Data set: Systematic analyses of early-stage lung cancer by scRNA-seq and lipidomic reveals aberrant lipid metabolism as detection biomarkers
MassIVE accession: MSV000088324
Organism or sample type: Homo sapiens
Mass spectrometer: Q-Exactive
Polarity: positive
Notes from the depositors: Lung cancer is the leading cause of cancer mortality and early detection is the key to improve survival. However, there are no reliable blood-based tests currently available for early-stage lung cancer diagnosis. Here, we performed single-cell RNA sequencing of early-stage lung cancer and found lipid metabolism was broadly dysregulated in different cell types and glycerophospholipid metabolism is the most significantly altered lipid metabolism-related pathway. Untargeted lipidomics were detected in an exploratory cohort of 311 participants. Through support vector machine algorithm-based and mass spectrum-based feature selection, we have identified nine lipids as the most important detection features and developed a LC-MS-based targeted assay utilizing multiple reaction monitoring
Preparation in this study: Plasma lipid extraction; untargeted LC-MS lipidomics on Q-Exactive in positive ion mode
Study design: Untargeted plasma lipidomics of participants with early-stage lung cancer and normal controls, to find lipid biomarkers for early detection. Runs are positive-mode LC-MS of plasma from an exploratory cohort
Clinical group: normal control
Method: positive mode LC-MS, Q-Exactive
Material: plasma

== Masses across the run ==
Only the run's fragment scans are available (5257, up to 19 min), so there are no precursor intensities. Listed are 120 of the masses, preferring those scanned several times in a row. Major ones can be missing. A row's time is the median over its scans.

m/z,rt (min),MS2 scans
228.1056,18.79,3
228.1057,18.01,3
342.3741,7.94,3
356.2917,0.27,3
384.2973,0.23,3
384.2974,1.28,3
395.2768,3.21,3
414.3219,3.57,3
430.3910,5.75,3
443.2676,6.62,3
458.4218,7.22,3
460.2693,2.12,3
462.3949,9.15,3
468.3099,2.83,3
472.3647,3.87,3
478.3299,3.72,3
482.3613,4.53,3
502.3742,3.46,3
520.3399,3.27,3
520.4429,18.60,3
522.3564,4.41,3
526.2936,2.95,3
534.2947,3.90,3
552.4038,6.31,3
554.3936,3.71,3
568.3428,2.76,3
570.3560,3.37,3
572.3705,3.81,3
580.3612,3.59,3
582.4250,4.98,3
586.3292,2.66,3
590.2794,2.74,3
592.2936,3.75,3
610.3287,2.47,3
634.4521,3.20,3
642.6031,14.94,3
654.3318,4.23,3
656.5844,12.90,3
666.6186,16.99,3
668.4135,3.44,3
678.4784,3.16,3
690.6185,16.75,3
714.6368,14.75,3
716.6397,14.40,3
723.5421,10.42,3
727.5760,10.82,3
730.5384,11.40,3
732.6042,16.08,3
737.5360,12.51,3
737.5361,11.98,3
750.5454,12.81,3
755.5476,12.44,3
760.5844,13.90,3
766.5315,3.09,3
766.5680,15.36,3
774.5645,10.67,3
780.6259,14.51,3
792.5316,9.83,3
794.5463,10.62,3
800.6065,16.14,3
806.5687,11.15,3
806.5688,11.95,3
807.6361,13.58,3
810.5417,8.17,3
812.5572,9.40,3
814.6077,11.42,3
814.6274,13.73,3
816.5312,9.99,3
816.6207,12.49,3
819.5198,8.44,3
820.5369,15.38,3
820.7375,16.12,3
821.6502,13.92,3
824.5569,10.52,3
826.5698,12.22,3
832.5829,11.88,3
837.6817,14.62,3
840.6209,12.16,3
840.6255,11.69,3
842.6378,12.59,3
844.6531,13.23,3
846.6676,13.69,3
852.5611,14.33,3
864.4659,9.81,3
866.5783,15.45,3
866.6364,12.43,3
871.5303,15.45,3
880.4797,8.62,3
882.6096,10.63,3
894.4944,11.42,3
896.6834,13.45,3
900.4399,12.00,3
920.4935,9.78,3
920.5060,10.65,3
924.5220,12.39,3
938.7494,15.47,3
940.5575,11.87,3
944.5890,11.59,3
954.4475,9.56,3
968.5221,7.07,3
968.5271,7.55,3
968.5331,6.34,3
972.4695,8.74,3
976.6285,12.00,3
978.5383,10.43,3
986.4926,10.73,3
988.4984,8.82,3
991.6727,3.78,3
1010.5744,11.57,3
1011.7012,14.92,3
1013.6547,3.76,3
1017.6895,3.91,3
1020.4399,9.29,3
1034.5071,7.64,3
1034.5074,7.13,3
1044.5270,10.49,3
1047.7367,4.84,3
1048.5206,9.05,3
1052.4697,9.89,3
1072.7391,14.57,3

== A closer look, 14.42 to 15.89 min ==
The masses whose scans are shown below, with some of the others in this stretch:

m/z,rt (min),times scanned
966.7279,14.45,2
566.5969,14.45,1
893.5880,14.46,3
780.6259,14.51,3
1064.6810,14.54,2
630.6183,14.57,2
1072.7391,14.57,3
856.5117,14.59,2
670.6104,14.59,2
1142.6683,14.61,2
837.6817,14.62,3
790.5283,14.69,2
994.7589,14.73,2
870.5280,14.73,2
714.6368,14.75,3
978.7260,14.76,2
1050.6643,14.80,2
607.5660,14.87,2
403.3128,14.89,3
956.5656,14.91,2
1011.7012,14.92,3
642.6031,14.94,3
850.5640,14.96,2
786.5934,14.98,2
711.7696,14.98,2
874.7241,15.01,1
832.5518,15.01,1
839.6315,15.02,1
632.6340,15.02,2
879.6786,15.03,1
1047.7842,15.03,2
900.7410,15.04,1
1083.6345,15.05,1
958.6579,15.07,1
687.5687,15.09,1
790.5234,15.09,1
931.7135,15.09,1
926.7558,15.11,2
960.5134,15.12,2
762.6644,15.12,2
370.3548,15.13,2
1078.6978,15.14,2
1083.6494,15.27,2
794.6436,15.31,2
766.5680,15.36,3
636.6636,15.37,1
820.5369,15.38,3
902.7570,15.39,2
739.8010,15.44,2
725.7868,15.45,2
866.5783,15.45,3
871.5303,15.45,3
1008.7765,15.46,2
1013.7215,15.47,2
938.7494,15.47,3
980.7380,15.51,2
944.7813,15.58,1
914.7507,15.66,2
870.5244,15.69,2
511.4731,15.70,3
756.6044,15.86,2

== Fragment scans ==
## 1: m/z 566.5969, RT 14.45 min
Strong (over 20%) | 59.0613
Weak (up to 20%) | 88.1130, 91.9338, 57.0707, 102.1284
Low-mass fragments fit 59.0613 C2H7N2+. Tentative formulas, best first: C36H76N3O+ 0.15.

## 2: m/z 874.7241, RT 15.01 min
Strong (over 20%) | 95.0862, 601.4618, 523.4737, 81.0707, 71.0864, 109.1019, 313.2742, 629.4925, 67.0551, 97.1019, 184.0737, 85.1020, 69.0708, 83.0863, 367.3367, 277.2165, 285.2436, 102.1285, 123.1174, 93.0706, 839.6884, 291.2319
Mass differences fit H2O + NH3 to 839.6884. Low-mass fragments fit 109.1019 C8H13+, 102.1285 C6H16N+, 97.1019 C7H13+, 95.0862 C7H11+, 93.0706 C7H9+, 85.1020 C6H13+, 83.0863 C6H11+, 81.0707 C6H9+, 71.0864 C5H11+, 69.0708 C5H9+, 67.0551 C5H7+.

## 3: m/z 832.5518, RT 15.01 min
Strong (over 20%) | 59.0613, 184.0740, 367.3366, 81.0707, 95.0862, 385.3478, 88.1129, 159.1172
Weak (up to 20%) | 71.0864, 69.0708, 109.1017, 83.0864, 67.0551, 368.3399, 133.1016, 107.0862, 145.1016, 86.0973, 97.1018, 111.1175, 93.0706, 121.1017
Low-mass fragments fit 111.1175 C8H15+, 107.0862 C8H11+, 97.1018 C7H13+, 95.0862 C7H11+, 93.0706 C7H9+, 88.1129 C5H14N+, 86.0973 C5H12N+, 83.0864 C6H11+, 81.0707 C6H9+, 71.0864 C5H11+, 69.0708 C5H9+, 67.0551 C5H7+, 59.0613 C2H7N2+.

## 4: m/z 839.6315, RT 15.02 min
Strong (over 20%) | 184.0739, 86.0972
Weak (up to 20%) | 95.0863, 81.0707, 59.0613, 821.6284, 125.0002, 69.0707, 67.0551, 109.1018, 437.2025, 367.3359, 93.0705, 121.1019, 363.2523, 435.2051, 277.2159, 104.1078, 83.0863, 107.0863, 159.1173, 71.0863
Mass differences fit H2O to 821.6284. Low-mass fragments fit 121.1019 C9H13+, 109.1018 C8H13+, 107.0863 C8H11+, 104.1078 C5H14NO+, 95.0863 C7H11+, 93.0705 C7H9+, 86.0972 C5H12N+, 83.0863 C6H11+, 81.0707 C6H9+, 71.0863 C5H11+, 69.0707 C5H9+, 67.0551 C5H7+, 59.0613 C2H7N2+.

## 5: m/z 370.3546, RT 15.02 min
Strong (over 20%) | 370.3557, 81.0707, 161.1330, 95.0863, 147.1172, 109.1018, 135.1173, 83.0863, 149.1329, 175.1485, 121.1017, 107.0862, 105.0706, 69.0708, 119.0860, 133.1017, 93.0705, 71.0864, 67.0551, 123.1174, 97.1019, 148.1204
The ion is C27H45+. (p = 0.98) Class: Steroids and steroid derivatives. The selected precursor is its M+1 isotope peak.

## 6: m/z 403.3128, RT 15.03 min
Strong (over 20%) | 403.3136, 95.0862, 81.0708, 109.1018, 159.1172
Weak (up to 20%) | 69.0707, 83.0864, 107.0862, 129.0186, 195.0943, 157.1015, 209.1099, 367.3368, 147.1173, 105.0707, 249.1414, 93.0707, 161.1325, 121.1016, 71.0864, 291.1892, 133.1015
Mass differences fit HCl to 367.3368. Low-mass fragments fit 109.1018 C8H13+, 107.0862 C8H11+, 105.0707 C8H9+, 95.0862 C7H11+, 93.0707 C7H9+, 83.0864 C6H11+, 81.0708 C6H9+, 71.0864 C5H11+, 69.0707 C5H9+. Tentative formulas, best first: C28H39N2+ 0.12.

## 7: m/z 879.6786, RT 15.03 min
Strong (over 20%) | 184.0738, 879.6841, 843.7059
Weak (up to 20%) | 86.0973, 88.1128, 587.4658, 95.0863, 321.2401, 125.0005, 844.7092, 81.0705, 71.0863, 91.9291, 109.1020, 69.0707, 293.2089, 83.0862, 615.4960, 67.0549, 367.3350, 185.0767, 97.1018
A weak lead: SM 44:2;O2, C49H97N2O6P, [M+K]+. Another ion of the same compound would help confirm this. (p = 0.61).
Peaks: 67.0549 C5H7+; 69.0707 C5H9+; 71.0863 C5H11+; 81.0705 C6H9+; 83.0862 C6H11+; 86.0973 C5H12N+; 88.1128 C5H14N+; 95.0863 C7H11+; 109.1020 C8H13+; 587.4658 C31H69KN2O3P+; 615.4960 C34H73KO4P+; 879.6841 C49H97KN2O6P+ (precursor)

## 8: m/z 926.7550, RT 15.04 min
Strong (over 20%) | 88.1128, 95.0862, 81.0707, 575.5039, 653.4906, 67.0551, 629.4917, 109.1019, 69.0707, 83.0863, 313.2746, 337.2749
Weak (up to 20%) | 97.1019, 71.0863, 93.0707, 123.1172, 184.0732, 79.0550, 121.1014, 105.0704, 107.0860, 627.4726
Best ion formula, uncertain: C61H100NO5+. Another ion of the same compound would help confirm this. (p = 0.52).
Peaks: 67.0551 C5H7+; 69.0707 C5H9+; 71.0863 C5H11+; 79.0550 C6H7+; 81.0707 C6H9+; 83.0863 C6H11+; 88.1128 C5H14N+; 93.0707 C7H9+; 95.0862 C7H11+; 97.1019 C7H13+; 105.0704 C8H9+; 107.0860 C8H11+; 109.1019 C8H13+; 121.1014 C9H13+; 123.1172 C9H15+; 313.2746 C19H37O3+; 337.2749 C21H37O3+; 575.5039 C37H67O4+; 629.4917 C43H65O3+

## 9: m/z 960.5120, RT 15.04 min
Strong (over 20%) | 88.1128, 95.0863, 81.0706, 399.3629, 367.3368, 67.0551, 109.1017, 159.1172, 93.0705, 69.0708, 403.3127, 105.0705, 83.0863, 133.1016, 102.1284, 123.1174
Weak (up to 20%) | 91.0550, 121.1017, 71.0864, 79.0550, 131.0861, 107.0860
Low-mass fragments fit 123.1174 C9H15+, 109.1017 C8H13+, 107.0860 C8H11+, 105.0705 C8H9+, 102.1284 C6H16N+, 95.0863 C7H11+, 93.0705 C7H9+, 91.0550 C7H7+, 88.1128 C5H14N+, 83.0863 C6H11+, 81.0706 C6H9+, 79.0550 C6H7+, 71.0864 C5H11+, 69.0708 C5H9+, 67.0551 C5H7+.

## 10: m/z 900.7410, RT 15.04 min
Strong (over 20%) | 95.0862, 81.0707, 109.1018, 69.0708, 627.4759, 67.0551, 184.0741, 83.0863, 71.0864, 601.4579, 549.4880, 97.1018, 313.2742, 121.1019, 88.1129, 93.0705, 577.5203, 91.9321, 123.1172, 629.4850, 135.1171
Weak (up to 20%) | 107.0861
Lipid: PC 44:1 (C52H102NO8P, [M+H]+). Only the total of carbons and double bonds is known.
Peaks: 67.0551 C5H7+; 69.0708 C5H9+; 71.0864 C5H11+; 81.0707 C6H9+; 83.0863 C6H11+; 88.1129 C5H14N+; 93.0705 C7H9+; 95.0862 C7H11+; 97.1018 C7H13+; 107.0861 C8H11+; 109.1018 C8H13+; 121.1019 C9H13+; 123.1172 C9H15+; 135.1171 C10H15+; 313.2742 C19H37O3+; 549.4880 C35H65O4+; 577.5203 C37H69O4+; 627.4759 C36H68O6P+

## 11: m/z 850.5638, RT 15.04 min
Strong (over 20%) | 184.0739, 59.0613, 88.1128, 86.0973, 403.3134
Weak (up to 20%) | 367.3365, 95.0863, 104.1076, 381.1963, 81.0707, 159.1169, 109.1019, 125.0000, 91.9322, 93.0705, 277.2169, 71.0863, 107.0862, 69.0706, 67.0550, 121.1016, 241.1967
Low-mass fragments fit 109.1019 C8H13+, 107.0862 C8H11+, 104.1076 C5H14NO+, 95.0863 C7H11+, 93.0705 C7H9+, 88.1128 C5H14N+, 86.0973 C5H12N+, 81.0707 C6H9+, 71.0863 C5H11+, 69.0706 C5H9+, 67.0550 C5H7+, 59.0613 C2H7N2+.

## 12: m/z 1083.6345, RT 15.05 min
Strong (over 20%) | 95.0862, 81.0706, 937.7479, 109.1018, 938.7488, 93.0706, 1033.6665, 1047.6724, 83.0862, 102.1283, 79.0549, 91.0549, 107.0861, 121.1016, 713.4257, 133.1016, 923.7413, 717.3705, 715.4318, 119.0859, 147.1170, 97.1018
Low-mass fragments fit 109.1018 C8H13+, 107.0861 C8H11+, 102.1283 C6H16N+, 97.1018 C7H13+, 95.0862 C7H11+, 93.0706 C7H9+, 91.0549 C7H7+, 83.0862 C6H11+, 81.0706 C6H9+, 79.0549 C6H7+.

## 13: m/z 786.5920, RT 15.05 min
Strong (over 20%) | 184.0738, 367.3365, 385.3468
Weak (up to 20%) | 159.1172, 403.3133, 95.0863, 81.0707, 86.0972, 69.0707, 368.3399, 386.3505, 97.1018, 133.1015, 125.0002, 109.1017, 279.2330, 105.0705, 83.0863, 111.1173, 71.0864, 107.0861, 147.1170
Low-mass fragments fit 111.1173 C8H15+, 109.1017 C8H13+, 107.0861 C8H11+, 105.0705 C8H9+, 97.1018 C7H13+, 95.0863 C7H11+, 86.0972 C5H12N+, 83.0863 C6H11+, 81.0707 C6H9+, 71.0864 C5H11+, 69.0707 C5H9+.

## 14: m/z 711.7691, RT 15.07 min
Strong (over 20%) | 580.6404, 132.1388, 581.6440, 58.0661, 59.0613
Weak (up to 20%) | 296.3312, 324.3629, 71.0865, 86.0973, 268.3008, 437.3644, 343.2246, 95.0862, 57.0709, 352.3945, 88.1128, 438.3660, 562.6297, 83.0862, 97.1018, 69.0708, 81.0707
Low-mass fragments fit 132.1388 C7H18NO+, 95.0862 C7H11+, 86.0973 C5H12N+, 71.0865 C5H11+, 59.0613 C2H7N2+, 58.0661 C3H8N+, 57.0709 C4H9+.

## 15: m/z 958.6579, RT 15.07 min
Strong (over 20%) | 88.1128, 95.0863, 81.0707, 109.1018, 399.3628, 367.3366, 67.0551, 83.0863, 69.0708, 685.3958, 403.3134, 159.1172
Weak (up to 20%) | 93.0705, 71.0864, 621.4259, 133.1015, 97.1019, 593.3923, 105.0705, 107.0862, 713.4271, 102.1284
Low-mass fragments fit 109.1018 C8H13+, 107.0862 C8H11+, 105.0705 C8H9+, 102.1284 C6H16N+, 97.1019 C7H13+, 95.0863 C7H11+, 93.0705 C7H9+, 88.1128 C5H14N+, 83.0863 C6H11+, 81.0707 C6H9+, 71.0864 C5H11+, 69.0708 C5H9+, 67.0551 C5H7+.

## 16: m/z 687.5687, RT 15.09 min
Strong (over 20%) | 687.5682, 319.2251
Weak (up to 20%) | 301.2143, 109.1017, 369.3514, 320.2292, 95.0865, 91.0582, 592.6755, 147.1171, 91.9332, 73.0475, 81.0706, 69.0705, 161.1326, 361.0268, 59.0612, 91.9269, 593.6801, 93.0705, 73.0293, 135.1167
C45H76NaO3+; most likely C45H76O3 as [M+Na]+. No structure assigned. (p = 0.75). Class: Steroids and steroid derivatives.
Peaks: 69.0705 C5H9+; 81.0706 C6H9+; 95.0865 C7H11+; 109.1017 C8H13+; 147.1171 C11H15+; 161.1326 C12H17+; 301.2143 C18H30NaO2+; 319.2251 C18H32NaO3+; 687.5682 C45H76NaO3+ (precursor)

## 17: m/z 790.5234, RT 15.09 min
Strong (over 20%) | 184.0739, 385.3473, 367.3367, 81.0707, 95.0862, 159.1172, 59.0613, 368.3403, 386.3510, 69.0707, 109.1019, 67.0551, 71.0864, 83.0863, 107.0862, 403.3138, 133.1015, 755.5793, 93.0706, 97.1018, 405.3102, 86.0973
Low-mass fragments fit 109.1019 C8H13+, 107.0862 C8H11+, 97.1018 C7H13+, 95.0862 C7H11+, 93.0706 C7H9+, 86.0973 C5H12N+, 83.0863 C6H11+, 81.0707 C6H9+, 71.0864 C5H11+, 69.0707 C5H9+, 67.0551 C5H7+, 59.0613 C2H7N2+.

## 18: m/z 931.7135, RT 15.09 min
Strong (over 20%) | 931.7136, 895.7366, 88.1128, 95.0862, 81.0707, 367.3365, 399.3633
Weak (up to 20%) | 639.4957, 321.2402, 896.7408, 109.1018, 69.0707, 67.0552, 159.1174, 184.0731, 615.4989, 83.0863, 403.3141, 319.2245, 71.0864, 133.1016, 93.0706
Mass differences fit HCl to 895.7366. Low-mass fragments fit 109.1018 C8H13+, 95.0862 C7H11+, 93.0706 C7H9+, 88.1128 C5H14N+, 83.0863 C6H11+, 81.0707 C6H9+, 71.0864 C5H11+, 69.0707 C5H9+, 67.0552 C5H7+.

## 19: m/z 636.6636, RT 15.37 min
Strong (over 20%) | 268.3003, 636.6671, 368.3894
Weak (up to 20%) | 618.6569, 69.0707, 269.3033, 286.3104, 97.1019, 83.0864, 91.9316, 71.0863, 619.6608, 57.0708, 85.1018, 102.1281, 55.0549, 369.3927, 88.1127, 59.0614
The ion is C42H86NO2+. (p = 0.99).
Peaks: 57.0708 C4H9+; 69.0707 C5H9+; 71.0863 C5H11+; 83.0864 C6H11+; 85.1018 C6H13+; 97.1019 C7H13+; 102.1281 C6H16N+; 268.3003 C18H38N+; 286.3104 C18H40NO+; 368.3894 C24H50NO+; 618.6569 C42H84NO+; 636.6671 C42H86NO2+ (precursor)

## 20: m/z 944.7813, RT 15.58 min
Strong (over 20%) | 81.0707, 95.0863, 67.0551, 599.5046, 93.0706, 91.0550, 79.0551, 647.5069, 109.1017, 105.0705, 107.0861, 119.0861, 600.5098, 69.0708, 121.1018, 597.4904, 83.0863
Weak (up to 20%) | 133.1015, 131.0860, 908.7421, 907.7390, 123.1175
C61H102NO6+; most likely C61H98O6 as [M+NH4]+. No structure assigned. (p = 0.99). Class: Glycerolipids.
Peaks: 67.0551 C5H7+; 69.0708 C5H9+; 79.0551 C6H7+; 81.0707 C6H9+; 83.0863 C6H11+; 91.0550 C7H7+; 93.0706 C7H9+; 95.0863 C7H11+; 105.0705 C8H9+; 107.0861 C8H11+; 109.1017 C8H13+; 119.0861 C9H11+; 121.1018 C9H13+; 123.1175 C9H15+; 131.0860 C10H11+; 133.1015 C10H13+; 597.4904 C39H65O4+; 599.5046 C39H67O4+; 647.5069 C43H67O4+

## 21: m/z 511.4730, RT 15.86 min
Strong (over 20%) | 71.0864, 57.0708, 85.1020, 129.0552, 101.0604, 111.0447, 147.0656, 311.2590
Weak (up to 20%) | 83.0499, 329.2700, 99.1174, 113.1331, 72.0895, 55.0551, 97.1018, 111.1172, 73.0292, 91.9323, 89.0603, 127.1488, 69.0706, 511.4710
The ion is C32H63O4+. (p = 0.99). Class: Fatty Acyls.
Peaks: 55.0551 C4H7+; 57.0708 C4H9+; 71.0864 C5H11+; 83.0499 C5H7O+; 85.1020 C6H13+; 99.1174 C7H15+; 101.0604 C5H9O2+; 111.0447 C6H7O2+; 113.1331 C8H17+; 129.0552 C6H9O3+; 147.0656 C6H11O4+; 311.2590 C19H35O3+; 329.2700 C19H37O4+; 511.4710 C32H63O4+ (precursor)

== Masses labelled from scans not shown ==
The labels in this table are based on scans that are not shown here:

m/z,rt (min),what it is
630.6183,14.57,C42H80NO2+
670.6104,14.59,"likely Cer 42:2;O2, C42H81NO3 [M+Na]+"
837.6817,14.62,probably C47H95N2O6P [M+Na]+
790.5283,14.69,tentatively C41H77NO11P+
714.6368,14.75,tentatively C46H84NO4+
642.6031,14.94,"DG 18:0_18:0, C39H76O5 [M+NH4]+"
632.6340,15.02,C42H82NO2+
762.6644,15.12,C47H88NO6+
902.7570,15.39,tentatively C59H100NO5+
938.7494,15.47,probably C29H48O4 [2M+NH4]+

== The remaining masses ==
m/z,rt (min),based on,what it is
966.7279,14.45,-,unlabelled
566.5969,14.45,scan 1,unlabelled
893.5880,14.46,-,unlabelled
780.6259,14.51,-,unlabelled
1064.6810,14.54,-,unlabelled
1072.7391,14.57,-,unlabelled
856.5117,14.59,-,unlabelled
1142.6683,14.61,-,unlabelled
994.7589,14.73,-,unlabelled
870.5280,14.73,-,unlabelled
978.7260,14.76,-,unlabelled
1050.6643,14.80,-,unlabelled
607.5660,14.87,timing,probably [M+H-H2O]+ of the molecule that gives 642.6031 (DG 18:0_18:0)
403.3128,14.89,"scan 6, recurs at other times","unlabelled (perhaps background, or a peak's tail)"
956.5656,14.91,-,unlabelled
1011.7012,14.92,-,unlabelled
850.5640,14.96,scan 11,unlabelled
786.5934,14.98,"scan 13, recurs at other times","unlabelled (perhaps background, or a peak's tail)"
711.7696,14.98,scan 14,unlabelled
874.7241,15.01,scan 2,unlabelled
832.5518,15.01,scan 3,unlabelled
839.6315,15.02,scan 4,unlabelled
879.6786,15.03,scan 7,"tentatively SM 44:2;O2, C49H97N2O6P [M+K]+"
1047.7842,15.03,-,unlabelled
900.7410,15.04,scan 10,"PC 44:1, C52H102NO8P [M+H]+"
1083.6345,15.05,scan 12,unlabelled
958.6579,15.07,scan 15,unlabelled
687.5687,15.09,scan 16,probably C45H76O3 [M+Na]+
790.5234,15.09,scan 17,unlabelled
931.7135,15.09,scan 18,unlabelled
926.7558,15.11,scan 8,tentatively C61H100NO5+
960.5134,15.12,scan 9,unlabelled
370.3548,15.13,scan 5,perhaps an isotope peak of C27H45+
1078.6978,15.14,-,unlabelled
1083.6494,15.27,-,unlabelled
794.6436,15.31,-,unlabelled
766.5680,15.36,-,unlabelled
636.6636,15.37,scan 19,C42H86NO2+
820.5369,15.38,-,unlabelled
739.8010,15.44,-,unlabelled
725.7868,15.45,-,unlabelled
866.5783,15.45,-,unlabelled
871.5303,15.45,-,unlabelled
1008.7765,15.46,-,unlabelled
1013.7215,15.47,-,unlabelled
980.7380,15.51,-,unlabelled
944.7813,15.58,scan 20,probably C61H98O6 [M+NH4]+
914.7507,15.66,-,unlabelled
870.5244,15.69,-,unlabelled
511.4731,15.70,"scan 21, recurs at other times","C32H63O4+ (perhaps background, or a peak's tail)"
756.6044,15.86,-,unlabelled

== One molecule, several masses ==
- At 14.94 min, 2 masses probably come from one molecule, DG 18:0_18:0 (C39H76O5): 642.6031 [M+NH4]+ and 607.5660 [M+H-H2O]+.